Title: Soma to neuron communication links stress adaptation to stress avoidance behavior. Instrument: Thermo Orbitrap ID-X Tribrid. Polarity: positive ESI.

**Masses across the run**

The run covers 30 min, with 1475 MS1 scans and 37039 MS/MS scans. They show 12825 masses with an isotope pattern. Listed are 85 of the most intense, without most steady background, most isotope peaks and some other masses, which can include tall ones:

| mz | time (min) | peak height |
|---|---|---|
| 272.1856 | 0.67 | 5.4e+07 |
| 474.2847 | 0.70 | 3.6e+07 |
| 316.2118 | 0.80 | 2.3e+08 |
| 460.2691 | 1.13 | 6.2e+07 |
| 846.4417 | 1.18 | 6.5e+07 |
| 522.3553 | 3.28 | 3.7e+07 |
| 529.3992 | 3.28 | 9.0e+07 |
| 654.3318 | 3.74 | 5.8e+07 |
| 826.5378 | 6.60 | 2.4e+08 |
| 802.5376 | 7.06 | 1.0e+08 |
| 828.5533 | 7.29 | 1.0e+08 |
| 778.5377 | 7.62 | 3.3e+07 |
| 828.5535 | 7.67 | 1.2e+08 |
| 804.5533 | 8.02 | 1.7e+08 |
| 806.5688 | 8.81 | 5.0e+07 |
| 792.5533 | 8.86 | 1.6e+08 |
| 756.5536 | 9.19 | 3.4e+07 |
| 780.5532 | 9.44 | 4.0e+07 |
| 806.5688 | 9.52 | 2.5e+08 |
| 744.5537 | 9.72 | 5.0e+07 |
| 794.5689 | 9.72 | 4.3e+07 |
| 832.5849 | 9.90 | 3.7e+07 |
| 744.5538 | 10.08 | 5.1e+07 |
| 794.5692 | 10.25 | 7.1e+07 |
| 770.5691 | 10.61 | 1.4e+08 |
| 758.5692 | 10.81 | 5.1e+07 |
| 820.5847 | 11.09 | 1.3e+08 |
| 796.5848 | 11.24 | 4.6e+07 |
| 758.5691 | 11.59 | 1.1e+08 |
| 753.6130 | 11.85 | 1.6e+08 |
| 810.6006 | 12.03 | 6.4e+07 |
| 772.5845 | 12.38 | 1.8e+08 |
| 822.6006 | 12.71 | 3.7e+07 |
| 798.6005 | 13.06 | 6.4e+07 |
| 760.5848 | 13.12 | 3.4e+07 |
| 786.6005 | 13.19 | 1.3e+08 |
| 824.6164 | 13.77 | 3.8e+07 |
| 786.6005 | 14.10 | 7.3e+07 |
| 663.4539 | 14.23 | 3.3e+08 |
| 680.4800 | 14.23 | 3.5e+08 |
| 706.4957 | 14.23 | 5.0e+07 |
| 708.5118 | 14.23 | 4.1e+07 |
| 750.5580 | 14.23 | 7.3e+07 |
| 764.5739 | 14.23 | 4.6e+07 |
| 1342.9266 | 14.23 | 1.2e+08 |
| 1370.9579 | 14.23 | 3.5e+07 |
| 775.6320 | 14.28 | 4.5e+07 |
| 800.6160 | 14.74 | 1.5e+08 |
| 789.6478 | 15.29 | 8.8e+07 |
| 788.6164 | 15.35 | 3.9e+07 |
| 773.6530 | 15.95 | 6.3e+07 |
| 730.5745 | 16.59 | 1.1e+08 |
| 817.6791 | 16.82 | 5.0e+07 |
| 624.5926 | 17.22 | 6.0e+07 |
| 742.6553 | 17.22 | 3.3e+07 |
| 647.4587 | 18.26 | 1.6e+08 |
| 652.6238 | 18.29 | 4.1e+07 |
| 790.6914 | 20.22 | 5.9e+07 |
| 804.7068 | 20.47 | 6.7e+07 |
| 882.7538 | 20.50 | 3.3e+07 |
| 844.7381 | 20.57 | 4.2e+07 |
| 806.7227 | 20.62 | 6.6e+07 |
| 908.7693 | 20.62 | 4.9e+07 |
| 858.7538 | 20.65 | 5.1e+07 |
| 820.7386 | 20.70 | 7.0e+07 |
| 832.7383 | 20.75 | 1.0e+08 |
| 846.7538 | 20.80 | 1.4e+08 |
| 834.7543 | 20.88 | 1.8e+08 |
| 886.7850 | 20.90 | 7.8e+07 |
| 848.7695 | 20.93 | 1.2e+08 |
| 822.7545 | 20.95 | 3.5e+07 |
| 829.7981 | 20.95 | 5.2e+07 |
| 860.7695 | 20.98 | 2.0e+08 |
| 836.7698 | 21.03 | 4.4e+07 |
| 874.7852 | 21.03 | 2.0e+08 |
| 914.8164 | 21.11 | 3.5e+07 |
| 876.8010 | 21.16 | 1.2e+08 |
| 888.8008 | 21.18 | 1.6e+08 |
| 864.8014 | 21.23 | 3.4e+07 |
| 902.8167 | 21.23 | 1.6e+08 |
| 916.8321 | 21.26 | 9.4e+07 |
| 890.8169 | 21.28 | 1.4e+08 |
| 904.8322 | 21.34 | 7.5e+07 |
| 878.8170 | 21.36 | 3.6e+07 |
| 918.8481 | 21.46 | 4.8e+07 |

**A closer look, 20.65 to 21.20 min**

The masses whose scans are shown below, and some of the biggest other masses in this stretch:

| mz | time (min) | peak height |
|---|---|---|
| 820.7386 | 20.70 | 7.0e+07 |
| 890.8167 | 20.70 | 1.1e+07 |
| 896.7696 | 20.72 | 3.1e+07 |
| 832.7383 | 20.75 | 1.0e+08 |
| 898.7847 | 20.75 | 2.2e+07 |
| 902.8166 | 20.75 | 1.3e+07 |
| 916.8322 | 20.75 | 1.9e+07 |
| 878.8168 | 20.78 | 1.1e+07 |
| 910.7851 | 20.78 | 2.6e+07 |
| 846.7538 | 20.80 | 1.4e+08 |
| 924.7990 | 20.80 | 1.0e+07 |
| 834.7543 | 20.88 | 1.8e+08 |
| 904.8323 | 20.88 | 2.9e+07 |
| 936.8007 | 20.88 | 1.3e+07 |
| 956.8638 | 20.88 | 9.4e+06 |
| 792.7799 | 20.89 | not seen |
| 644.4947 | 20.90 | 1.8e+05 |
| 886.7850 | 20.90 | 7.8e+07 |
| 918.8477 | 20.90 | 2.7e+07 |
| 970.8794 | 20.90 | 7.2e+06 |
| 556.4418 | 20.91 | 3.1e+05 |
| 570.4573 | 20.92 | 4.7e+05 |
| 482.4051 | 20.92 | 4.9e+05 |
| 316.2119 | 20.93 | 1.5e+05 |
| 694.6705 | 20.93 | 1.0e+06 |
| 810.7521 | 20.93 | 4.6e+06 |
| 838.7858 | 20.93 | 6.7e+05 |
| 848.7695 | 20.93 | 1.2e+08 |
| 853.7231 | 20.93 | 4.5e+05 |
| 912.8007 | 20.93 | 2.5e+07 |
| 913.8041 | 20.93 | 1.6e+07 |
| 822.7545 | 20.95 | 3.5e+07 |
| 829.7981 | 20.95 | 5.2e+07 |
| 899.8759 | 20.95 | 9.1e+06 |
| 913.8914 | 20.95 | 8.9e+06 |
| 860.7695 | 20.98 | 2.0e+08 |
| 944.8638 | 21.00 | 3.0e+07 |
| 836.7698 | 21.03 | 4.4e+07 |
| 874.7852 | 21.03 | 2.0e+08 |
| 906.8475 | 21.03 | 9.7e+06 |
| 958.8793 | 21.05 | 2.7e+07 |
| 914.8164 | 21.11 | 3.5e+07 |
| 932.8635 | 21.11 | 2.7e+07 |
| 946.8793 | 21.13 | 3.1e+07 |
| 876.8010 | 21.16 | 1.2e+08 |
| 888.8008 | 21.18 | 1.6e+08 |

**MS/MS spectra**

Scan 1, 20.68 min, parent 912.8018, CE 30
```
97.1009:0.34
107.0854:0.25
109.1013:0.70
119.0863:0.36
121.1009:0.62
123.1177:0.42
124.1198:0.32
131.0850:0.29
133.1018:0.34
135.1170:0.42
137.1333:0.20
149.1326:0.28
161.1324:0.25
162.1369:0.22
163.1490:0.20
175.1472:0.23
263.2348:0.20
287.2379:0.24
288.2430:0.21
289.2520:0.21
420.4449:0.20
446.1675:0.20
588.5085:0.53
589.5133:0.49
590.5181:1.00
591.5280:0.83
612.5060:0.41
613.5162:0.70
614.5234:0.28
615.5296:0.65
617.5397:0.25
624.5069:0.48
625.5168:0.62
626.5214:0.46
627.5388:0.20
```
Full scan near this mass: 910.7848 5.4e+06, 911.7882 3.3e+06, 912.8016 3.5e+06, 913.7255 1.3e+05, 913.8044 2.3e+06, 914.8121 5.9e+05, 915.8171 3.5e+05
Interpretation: Composition C58H106NO6+; not identified further.

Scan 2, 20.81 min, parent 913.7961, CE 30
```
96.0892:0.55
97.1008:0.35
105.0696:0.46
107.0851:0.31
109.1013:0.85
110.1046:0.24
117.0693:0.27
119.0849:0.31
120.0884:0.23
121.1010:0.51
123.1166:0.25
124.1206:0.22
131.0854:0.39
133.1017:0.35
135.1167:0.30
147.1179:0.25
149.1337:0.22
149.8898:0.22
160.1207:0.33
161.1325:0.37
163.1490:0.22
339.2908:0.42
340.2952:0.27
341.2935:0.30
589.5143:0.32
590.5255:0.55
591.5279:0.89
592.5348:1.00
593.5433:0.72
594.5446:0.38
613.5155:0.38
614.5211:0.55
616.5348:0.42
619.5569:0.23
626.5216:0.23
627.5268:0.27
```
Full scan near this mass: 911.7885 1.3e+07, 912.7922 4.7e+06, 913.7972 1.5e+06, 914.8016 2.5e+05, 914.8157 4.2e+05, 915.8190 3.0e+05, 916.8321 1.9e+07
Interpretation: Composition C57H105N2O6+; not identified further. Another ion of the same compound would help confirm this.

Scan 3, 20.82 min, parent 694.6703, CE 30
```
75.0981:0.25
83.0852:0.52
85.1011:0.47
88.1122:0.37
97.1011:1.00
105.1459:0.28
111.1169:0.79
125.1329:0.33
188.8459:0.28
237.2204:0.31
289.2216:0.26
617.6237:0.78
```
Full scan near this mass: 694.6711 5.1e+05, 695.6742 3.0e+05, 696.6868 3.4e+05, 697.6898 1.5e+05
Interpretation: Peaks explained: 617.6237 C42H81O2+, 111.1169 C8H15+, 97.1011 C7H13+, 83.0852 C6H11+. Tentative composition C44H88NO4+.

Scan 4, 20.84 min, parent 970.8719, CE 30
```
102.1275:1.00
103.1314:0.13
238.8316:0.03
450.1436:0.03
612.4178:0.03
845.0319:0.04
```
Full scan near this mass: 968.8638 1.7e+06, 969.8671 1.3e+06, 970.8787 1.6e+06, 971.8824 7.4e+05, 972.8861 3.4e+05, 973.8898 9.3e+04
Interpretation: Tentative composition C62H114NO6+. What was isolated is the M+2 isotope of that ion.

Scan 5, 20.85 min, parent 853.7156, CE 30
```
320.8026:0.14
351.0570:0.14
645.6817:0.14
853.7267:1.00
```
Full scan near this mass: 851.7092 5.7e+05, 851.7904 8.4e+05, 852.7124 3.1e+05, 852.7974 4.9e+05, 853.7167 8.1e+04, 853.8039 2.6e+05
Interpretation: Tentative composition C53H96NaO6+. What was isolated is the M+2 isotope of that ion. The spectrum may be mixed.

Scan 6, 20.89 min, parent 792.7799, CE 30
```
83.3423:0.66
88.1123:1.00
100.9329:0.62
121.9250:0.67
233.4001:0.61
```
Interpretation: Tentative composition C51H102NO4+. This scan alone may not settle the call. Some main peaks are unassigned, so the spectrum may be mixed.

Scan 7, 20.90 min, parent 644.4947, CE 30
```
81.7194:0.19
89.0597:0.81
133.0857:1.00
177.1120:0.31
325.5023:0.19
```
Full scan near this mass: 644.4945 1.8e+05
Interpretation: Assigned product ions: 177.1120 C8H17O4+, 133.0857 C6H13O3+, 89.0597 C4H9O2+. Ion C32H70NO11+, likely [M+NH4]+ of C32H66O11; structure open. Class: Organooxygen compounds.
Ranked candidates for C32H66O11 [M+NH4]+: CCCCCCCCCCCCOCCOCCOCCOCCOCCOCCOCCOCCOCCOCCO (0.37) | CC(C)CC(C)CC(CC(C)C)OCCOCCOCCOCCOCCOCCOCCOCCOCCOCCO (0.06) | CCCCCCCCCCC(C)OCCOCCOCCOCCOCCOCCOCCOCCOCCOCCO (in silico) (0.04) | not listed (0.53)

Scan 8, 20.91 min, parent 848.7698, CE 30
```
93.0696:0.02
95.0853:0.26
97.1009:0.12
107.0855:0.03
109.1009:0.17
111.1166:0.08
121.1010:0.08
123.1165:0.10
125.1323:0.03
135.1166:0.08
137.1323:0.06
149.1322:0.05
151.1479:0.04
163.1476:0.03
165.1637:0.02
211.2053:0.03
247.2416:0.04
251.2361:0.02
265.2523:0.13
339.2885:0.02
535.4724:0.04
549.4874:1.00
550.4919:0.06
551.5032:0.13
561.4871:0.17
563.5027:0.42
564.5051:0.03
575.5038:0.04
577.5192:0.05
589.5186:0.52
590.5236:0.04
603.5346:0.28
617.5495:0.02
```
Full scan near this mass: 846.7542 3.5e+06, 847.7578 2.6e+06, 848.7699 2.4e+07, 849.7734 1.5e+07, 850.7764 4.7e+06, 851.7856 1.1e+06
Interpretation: Lipid: TG 50:2 (C53H98O6, [M+NH4]+).

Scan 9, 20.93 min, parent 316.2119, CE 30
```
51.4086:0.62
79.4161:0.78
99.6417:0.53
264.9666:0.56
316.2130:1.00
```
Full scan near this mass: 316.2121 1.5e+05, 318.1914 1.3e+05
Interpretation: Tentative composition C16H30NO5+. This scan alone may not settle the call. Some main peaks are unassigned, so the spectrum may be mixed.

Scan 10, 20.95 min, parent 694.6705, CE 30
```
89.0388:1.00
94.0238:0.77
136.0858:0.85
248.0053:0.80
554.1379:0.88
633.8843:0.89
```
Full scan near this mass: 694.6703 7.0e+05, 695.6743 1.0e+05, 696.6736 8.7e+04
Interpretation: Composition C44H88NO4+; not identified further. This scan alone may not settle the call. Some main peaks are unassigned, so the spectrum may be mixed.

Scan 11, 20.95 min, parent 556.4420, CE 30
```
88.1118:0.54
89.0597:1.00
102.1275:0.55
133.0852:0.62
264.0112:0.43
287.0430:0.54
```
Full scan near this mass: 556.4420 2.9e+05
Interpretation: Fragment formulas: 133.0852 C6H13O3+, 89.0597 C4H9O2+. Tentative composition C28H62NO9+. Class: Organooxygen compounds.

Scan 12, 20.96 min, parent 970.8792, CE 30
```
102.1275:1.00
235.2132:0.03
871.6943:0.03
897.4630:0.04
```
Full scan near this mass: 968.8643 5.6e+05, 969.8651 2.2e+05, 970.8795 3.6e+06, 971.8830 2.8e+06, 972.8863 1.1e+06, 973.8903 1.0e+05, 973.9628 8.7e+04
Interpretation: Tentative composition C62H116NO6+.

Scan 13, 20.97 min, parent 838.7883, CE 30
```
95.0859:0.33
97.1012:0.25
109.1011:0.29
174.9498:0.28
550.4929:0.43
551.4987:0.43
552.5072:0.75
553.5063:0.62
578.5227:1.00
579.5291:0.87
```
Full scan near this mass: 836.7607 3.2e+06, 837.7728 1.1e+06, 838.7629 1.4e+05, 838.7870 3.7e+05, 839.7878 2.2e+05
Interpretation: Tentative composition C52H104NO6+.

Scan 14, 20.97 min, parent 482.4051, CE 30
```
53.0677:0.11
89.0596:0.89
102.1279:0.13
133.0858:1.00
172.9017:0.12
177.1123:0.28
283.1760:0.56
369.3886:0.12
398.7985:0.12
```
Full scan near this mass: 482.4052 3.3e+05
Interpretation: Ion C25H56NO7+, likely [M+NH4]+ of C25H52O7; structure open. Class: Organooxygen compounds.
Ranked candidates for C25H52O7 [M+NH4]+: CCCCCCCCCCCCCOCCOCCOCCOCCOCCOCCO (0.28) | CCCCCCCCCCCC(C)OCCOCCOCCOCCOCCOCCO (in silico) (0.06) | not listed (0.66)

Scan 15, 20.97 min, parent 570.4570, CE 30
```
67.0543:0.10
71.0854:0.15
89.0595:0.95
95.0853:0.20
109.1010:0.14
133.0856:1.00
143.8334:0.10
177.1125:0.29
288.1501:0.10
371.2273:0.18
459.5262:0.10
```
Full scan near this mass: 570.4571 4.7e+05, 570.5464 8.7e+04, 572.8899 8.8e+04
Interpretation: Fragments: 177.1125 C8H17O4+, 133.0856 C6H13O3+, 95.0853 C7H11+, 89.0595 C4H9O2+. Ion C29H64NO9+, likely [M+NH4]+ of C29H60O9; structure open. Class: Organooxygen compounds.
Ranked candidates for C29H60O9 [M+NH4]+: CCCCCCCCCCCC(C)OCCOCCOCCOCCOCCOCCOCCOCCO (0.26) | CCCCCCCCCCCCCOCCOCCOCCOCCOCCOCCOCCOCCO (0.14) | CCCCCCCCCCC(CC)OCCOCCOCCOCCOCCOCCOCCOCCO (in silico) (0.04) | CCCCCCC(CCCCCC)OCCOCCOCCOCCOCCOCCOCCOCCO (in silico) (0.03) | not listed (0.53)

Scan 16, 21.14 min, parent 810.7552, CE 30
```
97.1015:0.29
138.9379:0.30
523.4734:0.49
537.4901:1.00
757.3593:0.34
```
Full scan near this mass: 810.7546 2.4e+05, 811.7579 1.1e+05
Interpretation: Composition C50H100NO6+; not identified further.

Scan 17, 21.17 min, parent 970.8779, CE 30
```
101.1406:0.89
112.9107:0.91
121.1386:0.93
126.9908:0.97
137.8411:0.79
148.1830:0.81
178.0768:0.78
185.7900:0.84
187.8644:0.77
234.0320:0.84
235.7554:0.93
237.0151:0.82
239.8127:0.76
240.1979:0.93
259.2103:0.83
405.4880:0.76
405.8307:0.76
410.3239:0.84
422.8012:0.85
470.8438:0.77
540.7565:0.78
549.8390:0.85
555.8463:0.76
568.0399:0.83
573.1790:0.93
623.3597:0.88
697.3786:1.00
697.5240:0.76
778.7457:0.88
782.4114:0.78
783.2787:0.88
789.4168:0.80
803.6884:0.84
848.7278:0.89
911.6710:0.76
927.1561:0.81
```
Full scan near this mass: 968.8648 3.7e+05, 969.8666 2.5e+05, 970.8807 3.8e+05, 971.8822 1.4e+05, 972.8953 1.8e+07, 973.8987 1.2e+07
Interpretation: Tentative composition C62H116NO6+. This scan alone may not settle the call. Some main peaks are unassigned, so the spectrum may be mixed.

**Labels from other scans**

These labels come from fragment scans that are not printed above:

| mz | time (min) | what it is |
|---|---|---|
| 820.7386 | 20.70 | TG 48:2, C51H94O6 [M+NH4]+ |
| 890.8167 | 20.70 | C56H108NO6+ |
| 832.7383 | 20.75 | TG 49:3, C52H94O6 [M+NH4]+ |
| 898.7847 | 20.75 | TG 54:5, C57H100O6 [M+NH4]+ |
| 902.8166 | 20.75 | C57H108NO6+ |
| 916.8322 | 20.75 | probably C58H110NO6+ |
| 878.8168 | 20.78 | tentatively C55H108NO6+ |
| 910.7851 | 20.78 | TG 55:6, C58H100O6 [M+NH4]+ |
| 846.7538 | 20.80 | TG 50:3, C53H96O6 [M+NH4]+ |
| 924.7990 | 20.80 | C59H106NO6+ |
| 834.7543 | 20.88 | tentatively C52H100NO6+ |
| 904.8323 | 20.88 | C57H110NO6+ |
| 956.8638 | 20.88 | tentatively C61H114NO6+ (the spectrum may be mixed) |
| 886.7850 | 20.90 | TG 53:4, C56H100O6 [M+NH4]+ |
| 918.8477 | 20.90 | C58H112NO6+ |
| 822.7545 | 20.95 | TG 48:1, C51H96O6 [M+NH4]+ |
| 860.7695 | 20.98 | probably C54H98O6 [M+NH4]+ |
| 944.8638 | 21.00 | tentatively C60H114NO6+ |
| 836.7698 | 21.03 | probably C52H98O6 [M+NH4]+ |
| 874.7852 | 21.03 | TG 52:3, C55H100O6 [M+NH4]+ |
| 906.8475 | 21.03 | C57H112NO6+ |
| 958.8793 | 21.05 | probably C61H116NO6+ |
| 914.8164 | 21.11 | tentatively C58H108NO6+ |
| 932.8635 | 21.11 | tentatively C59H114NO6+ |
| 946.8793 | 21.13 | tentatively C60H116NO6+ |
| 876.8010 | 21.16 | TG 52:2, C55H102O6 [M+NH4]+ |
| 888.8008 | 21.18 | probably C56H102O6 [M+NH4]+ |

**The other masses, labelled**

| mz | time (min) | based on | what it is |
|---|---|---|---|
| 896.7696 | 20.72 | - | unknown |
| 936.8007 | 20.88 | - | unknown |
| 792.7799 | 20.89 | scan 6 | tentatively C51H102NO4+ (the spectrum may be mixed) (not in the survey scan, so doubtful) |
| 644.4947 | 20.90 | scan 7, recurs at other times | probably C32H66O11 [M+NH4]+ (perhaps background, or a peak's tail) |
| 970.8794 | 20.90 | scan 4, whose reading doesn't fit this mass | unknown |
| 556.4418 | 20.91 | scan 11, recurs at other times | tentatively C28H62NO9+ (perhaps background, or a peak's tail) |
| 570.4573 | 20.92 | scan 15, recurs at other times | probably C29H60O9 [M+NH4]+ (perhaps background, or a peak's tail) |
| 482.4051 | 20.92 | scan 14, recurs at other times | probably C25H52O7 [M+NH4]+ (perhaps background, or a peak's tail) |
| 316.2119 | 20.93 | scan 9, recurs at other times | tentatively C16H30NO5+ (the spectrum may be mixed) (perhaps background, or a peak's tail) |
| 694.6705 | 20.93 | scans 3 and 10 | tentatively C44H88NO4+ |
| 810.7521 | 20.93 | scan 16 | probably C50H100NO6+ |
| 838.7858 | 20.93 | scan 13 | tentatively C52H104NO6+ |
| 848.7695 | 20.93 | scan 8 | TG 50:2, C53H98O6 [M+NH4]+ |
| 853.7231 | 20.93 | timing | probably [M+Na]+ of the molecule that gives 848.7695 (TG 50:2) |
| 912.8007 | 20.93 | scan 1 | probably C58H106NO6+ |
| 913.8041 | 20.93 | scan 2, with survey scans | probably an isotope peak of 912.8007, and not the ion that its scan alone suggests |
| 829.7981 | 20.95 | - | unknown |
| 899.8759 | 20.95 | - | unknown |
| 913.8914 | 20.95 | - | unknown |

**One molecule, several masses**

- At 20.93 min, 2 masses probably come from one molecule, TG 50:2 (C53H98O6): 848.7695 [M+NH4]+ and 853.7231 [M+Na]+.